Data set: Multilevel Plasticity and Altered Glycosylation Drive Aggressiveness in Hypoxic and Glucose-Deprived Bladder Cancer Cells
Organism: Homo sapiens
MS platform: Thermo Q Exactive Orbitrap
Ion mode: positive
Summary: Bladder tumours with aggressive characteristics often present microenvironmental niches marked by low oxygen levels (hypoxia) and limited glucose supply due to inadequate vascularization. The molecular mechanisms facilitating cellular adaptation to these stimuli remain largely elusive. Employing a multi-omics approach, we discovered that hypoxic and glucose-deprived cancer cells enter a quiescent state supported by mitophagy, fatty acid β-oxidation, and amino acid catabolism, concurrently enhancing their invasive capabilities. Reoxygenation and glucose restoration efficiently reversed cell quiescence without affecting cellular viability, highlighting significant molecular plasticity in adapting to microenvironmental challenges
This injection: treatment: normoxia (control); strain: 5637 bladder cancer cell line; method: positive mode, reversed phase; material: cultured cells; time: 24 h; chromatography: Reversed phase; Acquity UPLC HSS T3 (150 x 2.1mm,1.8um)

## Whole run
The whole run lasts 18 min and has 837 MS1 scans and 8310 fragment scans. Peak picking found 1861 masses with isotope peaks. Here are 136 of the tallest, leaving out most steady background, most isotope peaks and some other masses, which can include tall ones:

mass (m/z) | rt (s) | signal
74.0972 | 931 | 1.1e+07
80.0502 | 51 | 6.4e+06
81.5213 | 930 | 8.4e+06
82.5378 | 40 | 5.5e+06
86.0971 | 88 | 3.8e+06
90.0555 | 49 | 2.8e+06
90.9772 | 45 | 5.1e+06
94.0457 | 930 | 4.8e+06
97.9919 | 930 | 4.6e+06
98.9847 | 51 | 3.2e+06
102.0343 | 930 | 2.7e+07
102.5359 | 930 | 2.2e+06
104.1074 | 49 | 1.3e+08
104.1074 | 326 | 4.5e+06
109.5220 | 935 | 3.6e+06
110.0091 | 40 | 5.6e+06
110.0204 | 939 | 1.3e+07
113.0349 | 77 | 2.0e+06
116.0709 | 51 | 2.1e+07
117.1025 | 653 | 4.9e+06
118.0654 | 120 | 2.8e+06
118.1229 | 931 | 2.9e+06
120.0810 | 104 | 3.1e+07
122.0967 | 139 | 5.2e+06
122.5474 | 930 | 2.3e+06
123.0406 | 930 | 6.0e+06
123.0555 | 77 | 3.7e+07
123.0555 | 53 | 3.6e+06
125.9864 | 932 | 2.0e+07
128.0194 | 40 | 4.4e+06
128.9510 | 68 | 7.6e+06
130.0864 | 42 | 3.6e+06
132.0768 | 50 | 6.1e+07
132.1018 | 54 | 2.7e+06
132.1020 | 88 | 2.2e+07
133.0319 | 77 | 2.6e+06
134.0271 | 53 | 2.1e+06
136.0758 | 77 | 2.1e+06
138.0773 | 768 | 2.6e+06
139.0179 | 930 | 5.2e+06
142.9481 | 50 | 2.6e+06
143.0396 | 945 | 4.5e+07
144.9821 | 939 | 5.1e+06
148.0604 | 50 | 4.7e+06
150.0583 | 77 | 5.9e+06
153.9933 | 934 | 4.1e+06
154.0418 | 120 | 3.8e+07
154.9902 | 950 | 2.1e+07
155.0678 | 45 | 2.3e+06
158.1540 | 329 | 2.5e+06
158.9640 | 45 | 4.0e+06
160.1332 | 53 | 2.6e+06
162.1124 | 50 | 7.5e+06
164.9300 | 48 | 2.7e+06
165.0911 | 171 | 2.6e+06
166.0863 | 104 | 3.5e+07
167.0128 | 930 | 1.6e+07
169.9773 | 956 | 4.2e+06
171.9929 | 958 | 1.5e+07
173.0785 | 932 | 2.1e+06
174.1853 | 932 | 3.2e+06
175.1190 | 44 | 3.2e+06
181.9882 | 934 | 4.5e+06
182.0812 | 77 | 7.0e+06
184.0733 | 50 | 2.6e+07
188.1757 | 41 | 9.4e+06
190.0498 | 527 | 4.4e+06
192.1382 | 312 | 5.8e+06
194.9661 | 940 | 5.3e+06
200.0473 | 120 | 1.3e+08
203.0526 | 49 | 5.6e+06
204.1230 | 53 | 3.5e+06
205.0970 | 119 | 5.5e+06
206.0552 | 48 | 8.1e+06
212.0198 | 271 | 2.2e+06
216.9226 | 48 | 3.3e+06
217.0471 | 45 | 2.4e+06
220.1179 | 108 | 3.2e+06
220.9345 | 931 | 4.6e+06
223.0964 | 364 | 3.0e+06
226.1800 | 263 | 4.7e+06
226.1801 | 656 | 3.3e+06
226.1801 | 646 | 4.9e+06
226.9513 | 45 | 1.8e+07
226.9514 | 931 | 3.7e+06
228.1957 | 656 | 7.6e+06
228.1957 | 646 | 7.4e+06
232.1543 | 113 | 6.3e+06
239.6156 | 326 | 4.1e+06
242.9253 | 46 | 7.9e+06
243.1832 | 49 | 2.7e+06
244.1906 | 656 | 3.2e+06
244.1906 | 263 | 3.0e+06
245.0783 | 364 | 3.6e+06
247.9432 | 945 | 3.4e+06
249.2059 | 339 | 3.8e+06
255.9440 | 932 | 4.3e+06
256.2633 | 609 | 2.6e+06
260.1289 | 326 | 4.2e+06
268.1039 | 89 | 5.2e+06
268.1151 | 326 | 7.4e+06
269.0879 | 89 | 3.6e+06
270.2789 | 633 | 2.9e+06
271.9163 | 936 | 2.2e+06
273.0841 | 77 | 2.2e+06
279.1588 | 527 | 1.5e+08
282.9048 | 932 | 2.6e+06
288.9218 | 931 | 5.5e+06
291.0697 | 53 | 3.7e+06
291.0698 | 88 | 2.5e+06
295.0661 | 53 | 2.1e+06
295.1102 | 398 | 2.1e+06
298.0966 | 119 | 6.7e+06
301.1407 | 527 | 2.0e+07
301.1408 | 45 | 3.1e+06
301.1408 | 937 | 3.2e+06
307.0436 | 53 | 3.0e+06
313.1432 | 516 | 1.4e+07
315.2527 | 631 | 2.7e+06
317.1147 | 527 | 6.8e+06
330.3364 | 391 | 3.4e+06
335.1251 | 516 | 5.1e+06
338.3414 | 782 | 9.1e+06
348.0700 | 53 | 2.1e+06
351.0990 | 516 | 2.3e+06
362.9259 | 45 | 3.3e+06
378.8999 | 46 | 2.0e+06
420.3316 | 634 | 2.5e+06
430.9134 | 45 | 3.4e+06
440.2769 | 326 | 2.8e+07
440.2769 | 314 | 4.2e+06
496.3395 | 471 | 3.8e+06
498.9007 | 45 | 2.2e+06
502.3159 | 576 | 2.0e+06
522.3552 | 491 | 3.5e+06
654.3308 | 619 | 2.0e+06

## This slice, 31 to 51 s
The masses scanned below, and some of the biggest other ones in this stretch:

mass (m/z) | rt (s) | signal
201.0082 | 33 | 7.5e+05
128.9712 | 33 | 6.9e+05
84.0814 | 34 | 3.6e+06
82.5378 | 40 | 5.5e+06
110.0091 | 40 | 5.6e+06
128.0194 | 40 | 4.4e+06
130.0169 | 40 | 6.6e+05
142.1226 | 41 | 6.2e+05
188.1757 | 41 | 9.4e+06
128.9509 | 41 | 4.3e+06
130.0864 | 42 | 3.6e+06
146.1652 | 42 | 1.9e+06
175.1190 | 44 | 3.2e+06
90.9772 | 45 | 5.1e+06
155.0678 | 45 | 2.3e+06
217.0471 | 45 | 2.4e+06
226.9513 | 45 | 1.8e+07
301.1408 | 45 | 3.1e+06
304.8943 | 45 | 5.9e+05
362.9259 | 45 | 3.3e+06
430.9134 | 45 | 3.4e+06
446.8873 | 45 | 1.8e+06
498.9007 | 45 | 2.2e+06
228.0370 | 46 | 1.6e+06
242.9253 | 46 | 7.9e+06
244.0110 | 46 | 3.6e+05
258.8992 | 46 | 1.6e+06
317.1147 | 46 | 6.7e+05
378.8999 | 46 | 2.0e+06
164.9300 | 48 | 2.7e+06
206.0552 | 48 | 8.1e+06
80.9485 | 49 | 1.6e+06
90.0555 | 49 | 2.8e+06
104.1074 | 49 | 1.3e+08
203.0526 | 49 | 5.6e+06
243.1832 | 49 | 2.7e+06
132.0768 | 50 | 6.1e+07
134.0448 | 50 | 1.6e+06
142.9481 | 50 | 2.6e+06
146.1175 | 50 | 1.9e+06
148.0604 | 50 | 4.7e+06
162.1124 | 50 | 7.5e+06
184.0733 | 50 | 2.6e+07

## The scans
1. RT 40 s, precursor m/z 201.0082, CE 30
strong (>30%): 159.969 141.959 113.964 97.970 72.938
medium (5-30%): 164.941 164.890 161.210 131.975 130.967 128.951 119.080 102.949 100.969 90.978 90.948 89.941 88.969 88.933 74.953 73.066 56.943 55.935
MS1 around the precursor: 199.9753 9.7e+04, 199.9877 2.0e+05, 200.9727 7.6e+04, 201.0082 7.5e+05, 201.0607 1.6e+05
Likely inorganic or metal-containing ion. Confidence 0.80.

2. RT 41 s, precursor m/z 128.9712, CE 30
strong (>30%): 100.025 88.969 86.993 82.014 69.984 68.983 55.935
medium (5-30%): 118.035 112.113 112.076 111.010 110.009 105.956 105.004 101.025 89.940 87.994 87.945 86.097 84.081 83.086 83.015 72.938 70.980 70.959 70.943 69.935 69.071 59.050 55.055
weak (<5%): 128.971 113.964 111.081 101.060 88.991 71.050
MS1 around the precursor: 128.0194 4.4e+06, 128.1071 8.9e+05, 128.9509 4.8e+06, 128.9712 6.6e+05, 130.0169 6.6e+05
Unknown. The spectrum may be mixed.

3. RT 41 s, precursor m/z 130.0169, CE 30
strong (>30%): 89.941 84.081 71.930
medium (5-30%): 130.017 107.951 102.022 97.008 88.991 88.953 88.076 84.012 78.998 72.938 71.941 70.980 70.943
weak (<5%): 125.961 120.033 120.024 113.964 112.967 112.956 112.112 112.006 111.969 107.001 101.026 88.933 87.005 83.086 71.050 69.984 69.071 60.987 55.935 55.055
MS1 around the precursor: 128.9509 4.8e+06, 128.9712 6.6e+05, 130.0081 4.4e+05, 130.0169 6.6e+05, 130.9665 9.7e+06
Unassigned. The spectrum may be mixed.

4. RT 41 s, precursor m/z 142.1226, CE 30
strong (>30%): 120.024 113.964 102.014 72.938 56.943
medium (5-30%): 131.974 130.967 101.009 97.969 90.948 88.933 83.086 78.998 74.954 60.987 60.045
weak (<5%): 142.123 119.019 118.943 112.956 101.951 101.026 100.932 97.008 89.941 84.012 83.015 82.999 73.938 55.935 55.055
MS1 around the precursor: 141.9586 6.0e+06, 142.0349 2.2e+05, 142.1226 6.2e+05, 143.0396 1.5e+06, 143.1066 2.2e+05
Best ion formula, uncertain: C8H16NO+. This spectrum alone may not be enough to confirm it. Some main peaks are unassigned, so the spectrum may be mixed. The spectrum may be mixed.

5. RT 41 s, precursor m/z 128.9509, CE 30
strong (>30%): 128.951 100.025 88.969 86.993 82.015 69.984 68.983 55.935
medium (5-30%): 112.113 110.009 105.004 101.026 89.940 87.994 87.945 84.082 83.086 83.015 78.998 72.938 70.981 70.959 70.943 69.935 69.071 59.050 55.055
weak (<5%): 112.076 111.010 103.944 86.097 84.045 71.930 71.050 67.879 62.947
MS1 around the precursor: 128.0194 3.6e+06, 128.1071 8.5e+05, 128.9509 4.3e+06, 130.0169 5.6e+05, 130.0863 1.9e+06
Likely iron adduct ion: FeC2H3NO2+. A better scan would help confirm this. Confidence 0.95.

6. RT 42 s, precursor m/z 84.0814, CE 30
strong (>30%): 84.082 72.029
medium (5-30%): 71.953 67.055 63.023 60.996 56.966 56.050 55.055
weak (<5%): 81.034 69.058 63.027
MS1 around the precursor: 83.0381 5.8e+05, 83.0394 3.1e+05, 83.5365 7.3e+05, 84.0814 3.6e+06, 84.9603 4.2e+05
Mass differences fit NH3 to 67.055, C2H4 to 56.050. By mass alone: 67.055 C5H7+, 56.050 C3H6N+, 55.055 C4H7+.

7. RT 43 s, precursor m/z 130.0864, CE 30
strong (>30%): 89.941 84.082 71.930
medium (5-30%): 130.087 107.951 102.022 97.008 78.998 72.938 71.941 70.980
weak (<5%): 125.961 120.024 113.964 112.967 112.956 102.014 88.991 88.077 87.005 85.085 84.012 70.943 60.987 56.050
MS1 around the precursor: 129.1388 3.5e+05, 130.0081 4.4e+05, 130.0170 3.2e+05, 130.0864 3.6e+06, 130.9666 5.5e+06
C6H12NO2+; most likely C6H11NO2 as [M+H]+. No structure assigned. Some main peaks are unassigned, so the spectrum may be mixed.

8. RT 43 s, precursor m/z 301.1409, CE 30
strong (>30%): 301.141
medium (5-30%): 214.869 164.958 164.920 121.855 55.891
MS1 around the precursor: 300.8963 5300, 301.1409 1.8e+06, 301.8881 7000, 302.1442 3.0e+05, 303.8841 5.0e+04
Composition C16H22NaO4+; not identified further. This ion alone may not settle the call.

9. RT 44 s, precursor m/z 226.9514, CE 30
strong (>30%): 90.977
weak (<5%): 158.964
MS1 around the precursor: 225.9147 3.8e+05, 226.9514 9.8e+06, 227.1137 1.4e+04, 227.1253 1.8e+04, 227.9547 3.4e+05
Likely salt cluster ion. Confidence 0.97.

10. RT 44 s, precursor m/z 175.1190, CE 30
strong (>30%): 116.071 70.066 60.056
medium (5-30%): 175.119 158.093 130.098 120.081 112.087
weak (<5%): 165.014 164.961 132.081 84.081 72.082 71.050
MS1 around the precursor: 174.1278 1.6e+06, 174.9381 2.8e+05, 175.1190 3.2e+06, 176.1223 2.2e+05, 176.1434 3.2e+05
Level 2: Arginine | C6H14N4O2 | [M+H]+ | N=C(N)NCCCC(N)C(=O)O.
Assigned peaks: m/z 175.119 C6H15N4O2+ precursor; m/z 158.093 C6H12N3O2+ (NH3 lost); m/z 130.098 C5H12N3O+ (CH3NO lost); m/z 116.071 C5H10NO2+ (*CCCC(N)C(=O)O); m/z 112.087 C5H10N3+ (CH5NO2 lost); m/z 72.082 C4H10N+; m/z 71.050 C4H7O+; m/z 70.066 C4H8N+

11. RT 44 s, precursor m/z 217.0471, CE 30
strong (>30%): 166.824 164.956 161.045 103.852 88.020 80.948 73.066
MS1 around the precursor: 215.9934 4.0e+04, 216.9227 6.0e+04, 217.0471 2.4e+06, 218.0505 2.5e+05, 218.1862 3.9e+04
Best ion formula, uncertain: C5H14O7P+. Some main peaks are unassigned, so the spectrum may be mixed.

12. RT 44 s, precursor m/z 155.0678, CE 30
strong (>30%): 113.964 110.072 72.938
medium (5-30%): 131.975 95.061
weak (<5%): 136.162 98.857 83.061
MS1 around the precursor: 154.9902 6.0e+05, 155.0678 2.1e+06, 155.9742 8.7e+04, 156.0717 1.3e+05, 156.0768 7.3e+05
Composition C6H12NaO3+; not identified further. This ion alone may not settle the call. Some main peaks are unassigned, so the spectrum may be mixed.

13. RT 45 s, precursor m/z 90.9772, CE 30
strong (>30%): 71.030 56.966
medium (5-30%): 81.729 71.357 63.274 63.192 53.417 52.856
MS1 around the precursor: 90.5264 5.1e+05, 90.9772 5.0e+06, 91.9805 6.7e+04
Likely salt cluster ion. Confidence 0.80.

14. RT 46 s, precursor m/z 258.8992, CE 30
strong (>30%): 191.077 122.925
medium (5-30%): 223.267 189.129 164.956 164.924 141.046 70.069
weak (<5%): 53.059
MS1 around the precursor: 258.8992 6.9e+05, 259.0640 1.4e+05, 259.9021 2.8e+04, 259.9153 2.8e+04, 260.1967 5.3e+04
Likely salt cluster ion: C3H3O6Na2K2+. Confidence 0.97.

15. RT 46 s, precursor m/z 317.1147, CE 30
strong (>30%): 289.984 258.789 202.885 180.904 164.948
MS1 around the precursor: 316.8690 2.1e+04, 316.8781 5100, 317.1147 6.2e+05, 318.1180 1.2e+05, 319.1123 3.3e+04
Composition C16H22KO4+; not identified further. This ion alone may not settle the call. Some main peaks are unassigned, so the spectrum may be mixed.

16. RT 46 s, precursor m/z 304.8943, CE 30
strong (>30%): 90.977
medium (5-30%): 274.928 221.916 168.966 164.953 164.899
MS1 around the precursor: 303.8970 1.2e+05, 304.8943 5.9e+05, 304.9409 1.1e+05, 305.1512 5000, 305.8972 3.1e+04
Likely inorganic or metal-containing ion. Confidence 0.65.

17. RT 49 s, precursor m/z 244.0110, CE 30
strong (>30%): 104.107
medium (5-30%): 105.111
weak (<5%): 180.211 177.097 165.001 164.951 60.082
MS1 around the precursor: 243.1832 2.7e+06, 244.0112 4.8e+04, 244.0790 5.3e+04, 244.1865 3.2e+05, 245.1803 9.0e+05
Best ion formula, uncertain: C5H13KNNaO4P+. This ion alone may not settle the call. Some main peaks are unassigned, so the spectrum may be mixed. The spectrum may be mixed.

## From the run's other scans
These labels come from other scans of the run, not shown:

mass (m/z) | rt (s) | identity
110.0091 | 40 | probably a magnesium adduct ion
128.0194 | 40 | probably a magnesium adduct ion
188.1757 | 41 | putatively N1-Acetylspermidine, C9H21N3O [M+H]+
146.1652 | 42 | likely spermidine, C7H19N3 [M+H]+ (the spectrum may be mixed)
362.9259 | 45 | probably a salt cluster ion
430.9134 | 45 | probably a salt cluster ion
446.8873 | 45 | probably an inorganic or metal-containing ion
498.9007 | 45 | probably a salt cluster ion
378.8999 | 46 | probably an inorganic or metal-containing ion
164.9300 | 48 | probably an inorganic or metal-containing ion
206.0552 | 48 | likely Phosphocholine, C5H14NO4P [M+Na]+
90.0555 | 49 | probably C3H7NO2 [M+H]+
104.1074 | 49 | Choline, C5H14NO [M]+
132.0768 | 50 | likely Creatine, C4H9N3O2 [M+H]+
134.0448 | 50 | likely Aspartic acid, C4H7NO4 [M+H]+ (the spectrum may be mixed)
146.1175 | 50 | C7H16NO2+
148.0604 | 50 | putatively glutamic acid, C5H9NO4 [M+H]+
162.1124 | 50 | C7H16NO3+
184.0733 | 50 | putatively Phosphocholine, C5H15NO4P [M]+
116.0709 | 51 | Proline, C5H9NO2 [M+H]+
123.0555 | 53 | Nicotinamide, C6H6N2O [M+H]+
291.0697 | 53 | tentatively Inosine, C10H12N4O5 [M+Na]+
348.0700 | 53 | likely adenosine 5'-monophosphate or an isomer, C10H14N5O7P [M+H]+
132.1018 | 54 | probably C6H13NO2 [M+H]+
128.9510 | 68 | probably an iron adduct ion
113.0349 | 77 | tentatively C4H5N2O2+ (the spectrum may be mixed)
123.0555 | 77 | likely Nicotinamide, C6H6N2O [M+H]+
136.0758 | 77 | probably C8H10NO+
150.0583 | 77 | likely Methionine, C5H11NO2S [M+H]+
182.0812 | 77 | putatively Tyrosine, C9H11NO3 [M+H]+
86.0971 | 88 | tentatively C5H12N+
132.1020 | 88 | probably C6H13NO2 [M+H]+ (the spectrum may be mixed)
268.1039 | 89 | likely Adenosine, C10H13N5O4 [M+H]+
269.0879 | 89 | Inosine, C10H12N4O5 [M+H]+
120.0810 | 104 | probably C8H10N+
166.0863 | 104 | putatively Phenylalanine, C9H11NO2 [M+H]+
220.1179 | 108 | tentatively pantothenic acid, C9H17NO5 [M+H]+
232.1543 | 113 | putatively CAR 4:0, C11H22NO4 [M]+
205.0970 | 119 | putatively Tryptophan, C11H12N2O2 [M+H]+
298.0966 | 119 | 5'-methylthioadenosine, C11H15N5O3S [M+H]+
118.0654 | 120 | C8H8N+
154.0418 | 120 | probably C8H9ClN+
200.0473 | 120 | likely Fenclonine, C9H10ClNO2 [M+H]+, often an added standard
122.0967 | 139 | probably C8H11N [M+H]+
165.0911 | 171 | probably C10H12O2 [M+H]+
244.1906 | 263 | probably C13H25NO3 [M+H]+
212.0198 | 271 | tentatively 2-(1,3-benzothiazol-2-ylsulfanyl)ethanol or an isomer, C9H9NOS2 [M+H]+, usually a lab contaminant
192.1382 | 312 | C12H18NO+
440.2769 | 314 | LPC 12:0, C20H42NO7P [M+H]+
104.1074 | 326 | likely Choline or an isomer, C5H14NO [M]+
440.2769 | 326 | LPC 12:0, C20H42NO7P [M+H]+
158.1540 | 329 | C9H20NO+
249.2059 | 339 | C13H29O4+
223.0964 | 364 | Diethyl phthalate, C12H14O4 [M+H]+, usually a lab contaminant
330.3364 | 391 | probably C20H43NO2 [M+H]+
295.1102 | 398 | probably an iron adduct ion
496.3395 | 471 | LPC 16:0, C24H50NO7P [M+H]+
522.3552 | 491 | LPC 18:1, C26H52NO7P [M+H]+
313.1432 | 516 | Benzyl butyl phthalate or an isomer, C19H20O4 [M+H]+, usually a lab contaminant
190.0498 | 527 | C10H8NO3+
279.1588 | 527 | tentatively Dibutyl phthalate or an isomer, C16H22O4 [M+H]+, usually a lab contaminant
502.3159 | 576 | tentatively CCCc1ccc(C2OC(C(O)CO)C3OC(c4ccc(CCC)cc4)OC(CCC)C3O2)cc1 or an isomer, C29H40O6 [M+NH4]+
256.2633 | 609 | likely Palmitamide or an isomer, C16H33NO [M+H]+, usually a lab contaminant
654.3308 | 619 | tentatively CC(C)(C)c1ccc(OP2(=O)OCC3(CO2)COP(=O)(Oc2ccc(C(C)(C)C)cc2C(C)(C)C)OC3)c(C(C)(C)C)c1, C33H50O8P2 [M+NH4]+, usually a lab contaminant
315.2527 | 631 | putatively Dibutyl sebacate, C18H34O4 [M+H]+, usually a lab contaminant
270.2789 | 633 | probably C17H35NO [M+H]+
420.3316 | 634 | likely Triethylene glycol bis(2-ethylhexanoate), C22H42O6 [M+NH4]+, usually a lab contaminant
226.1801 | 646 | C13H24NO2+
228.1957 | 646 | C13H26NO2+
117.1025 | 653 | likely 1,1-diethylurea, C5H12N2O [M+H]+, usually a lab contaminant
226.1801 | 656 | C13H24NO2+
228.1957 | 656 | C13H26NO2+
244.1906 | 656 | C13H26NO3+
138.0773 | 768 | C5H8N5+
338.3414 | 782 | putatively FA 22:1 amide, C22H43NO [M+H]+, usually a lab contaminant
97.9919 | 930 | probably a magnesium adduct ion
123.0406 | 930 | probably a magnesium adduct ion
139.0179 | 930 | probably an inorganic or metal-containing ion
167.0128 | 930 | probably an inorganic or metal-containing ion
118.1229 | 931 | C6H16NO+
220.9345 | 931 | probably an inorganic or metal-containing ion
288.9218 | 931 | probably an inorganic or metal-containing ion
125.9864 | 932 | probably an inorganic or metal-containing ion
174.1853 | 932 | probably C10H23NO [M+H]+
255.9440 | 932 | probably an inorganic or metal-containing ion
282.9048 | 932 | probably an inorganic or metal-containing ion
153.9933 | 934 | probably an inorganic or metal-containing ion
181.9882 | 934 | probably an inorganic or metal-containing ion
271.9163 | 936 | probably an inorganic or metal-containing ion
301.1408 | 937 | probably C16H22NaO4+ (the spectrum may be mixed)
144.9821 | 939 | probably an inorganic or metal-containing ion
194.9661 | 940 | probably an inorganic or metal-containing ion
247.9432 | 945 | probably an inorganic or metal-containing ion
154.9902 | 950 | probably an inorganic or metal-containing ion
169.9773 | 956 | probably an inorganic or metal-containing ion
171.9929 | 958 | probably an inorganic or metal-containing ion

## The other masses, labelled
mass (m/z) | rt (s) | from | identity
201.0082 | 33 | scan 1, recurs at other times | probably an inorganic or metal-containing ion (perhaps background, or a peak's tail)
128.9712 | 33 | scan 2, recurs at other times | no label (perhaps background, or a peak's tail)
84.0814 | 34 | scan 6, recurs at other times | no label (perhaps background, or a peak's tail)
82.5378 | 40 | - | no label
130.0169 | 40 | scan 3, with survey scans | probably an isotope peak of 128.0194
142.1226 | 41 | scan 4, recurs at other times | tentatively C8H16NO+ (the spectrum may be mixed) (perhaps background, or a peak's tail)
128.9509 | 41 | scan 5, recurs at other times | probably an iron adduct ion (perhaps background, or a peak's tail)
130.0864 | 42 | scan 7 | probably C6H11NO2 [M+H]+ (the spectrum may be mixed)
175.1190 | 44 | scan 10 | putatively Arginine, C6H14N4O2 [M+H]+
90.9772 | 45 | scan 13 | probably a salt cluster ion
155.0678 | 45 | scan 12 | probably C6H12NaO3+ (the spectrum may be mixed)
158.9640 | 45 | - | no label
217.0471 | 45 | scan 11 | tentatively C5H14O7P+ (the spectrum may be mixed)
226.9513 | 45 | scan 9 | probably a salt cluster ion
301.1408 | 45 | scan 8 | probably C16H22NaO4+
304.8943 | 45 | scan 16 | probably an inorganic or metal-containing ion
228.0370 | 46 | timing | probably [M+2Na-H]+ of the molecule that gives 206.0552 (likely Phosphocholine)
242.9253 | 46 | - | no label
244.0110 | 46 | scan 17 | tentatively C5H13KNNaO4P+ (the spectrum may be mixed)
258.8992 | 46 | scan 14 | probably a salt cluster ion
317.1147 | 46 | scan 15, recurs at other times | probably C16H22KO4+ (the spectrum may be mixed) (perhaps background, or a peak's tail)
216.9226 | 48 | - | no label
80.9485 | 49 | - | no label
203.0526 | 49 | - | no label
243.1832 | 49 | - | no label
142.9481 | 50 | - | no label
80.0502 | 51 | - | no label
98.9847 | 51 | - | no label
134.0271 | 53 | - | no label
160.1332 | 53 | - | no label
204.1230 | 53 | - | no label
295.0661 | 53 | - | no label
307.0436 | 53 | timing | probably [M+K]+ of the molecule that gives 291.0697 (tentatively Inosine)
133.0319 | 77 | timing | probably [M+H-NH3]+ of the molecule that gives 150.0583 (likely Methionine)
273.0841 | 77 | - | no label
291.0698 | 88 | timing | probably [M+Na]+ of the molecule that gives 269.0879 (Inosine)
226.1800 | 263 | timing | probably [M+H-H2O]+ of the molecule that gives 244.1906 (C13H25NO3)
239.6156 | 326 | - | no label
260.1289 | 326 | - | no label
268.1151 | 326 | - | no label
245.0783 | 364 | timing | probably [M+Na]+ of the molecule that gives 223.0964 (Diethyl phthalate), usually a lab contaminant
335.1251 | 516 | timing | probably [M+Na]+ of the molecule that gives 313.1432 (Benzyl butyl phthalate or an isomer), usually a lab contaminant
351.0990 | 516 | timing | probably [M+K]+ of the molecule that gives 313.1432 (Benzyl butyl phthalate or an isomer), usually a lab contaminant
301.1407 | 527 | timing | probably [M+Na]+ of the molecule that gives 279.1588 (tentatively Dibutyl phthalate or an isomer), usually a lab contaminant
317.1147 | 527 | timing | probably [M+K]+ of the molecule that gives 279.1588 (tentatively Dibutyl phthalate or an isomer), usually a lab contaminant
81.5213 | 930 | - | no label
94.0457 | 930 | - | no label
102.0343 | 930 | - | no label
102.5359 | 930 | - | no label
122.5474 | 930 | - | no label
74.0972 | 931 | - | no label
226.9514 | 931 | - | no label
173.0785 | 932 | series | probably a PEG-type polymer or detergent, in a series with steps of C2H4O
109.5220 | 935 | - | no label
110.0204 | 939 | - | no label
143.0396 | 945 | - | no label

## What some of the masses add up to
- At 48 s, 2 masses probably come from one molecule, likely Phosphocholine (C5H14NO4P): 206.0552 [M+Na]+ and 228.0370 [M+2Na-H]+.
- At 53 s, 2 masses probably come from one molecule, tentatively Inosine (C10H12N4O5): 291.0697 [M+Na]+ and 307.0436 [M+K]+.
- At 77 s, 2 masses probably come from one molecule, likely Methionine (C5H11NO2S): 150.0583 [M+H]+ and 133.0319 [M+H-NH3]+.
- At 89 s, 2 masses probably come from one molecule, Inosine (C10H12N4O5): 269.0879 [M+H]+ and 291.0698 [M+Na]+.
- At 263 s, 2 masses probably come from one molecule, C13H25NO3: 244.1906 [M+H]+ and 226.1800 [M+H-H2O]+.
- At 364 s, 2 masses probably come from one molecule, Diethyl phthalate (C12H14O4), usually a lab contaminant: 223.0964 [M+H]+ and 245.0783 [M+Na]+.
- At 516 s, 3 masses probably come from one molecule, Benzyl butyl phthalate or an isomer (C19H20O4), usually a lab contaminant: 313.1432 [M+H]+, 335.1251 [M+Na]+ and 351.0990 [M+K]+.
- At 527 s, 3 masses probably come from one molecule, tentatively Dibutyl phthalate or an isomer (C16H22O4), usually a lab contaminant: 279.1588 [M+H]+, 301.1407 [M+Na]+ and 317.1147 [M+K]+.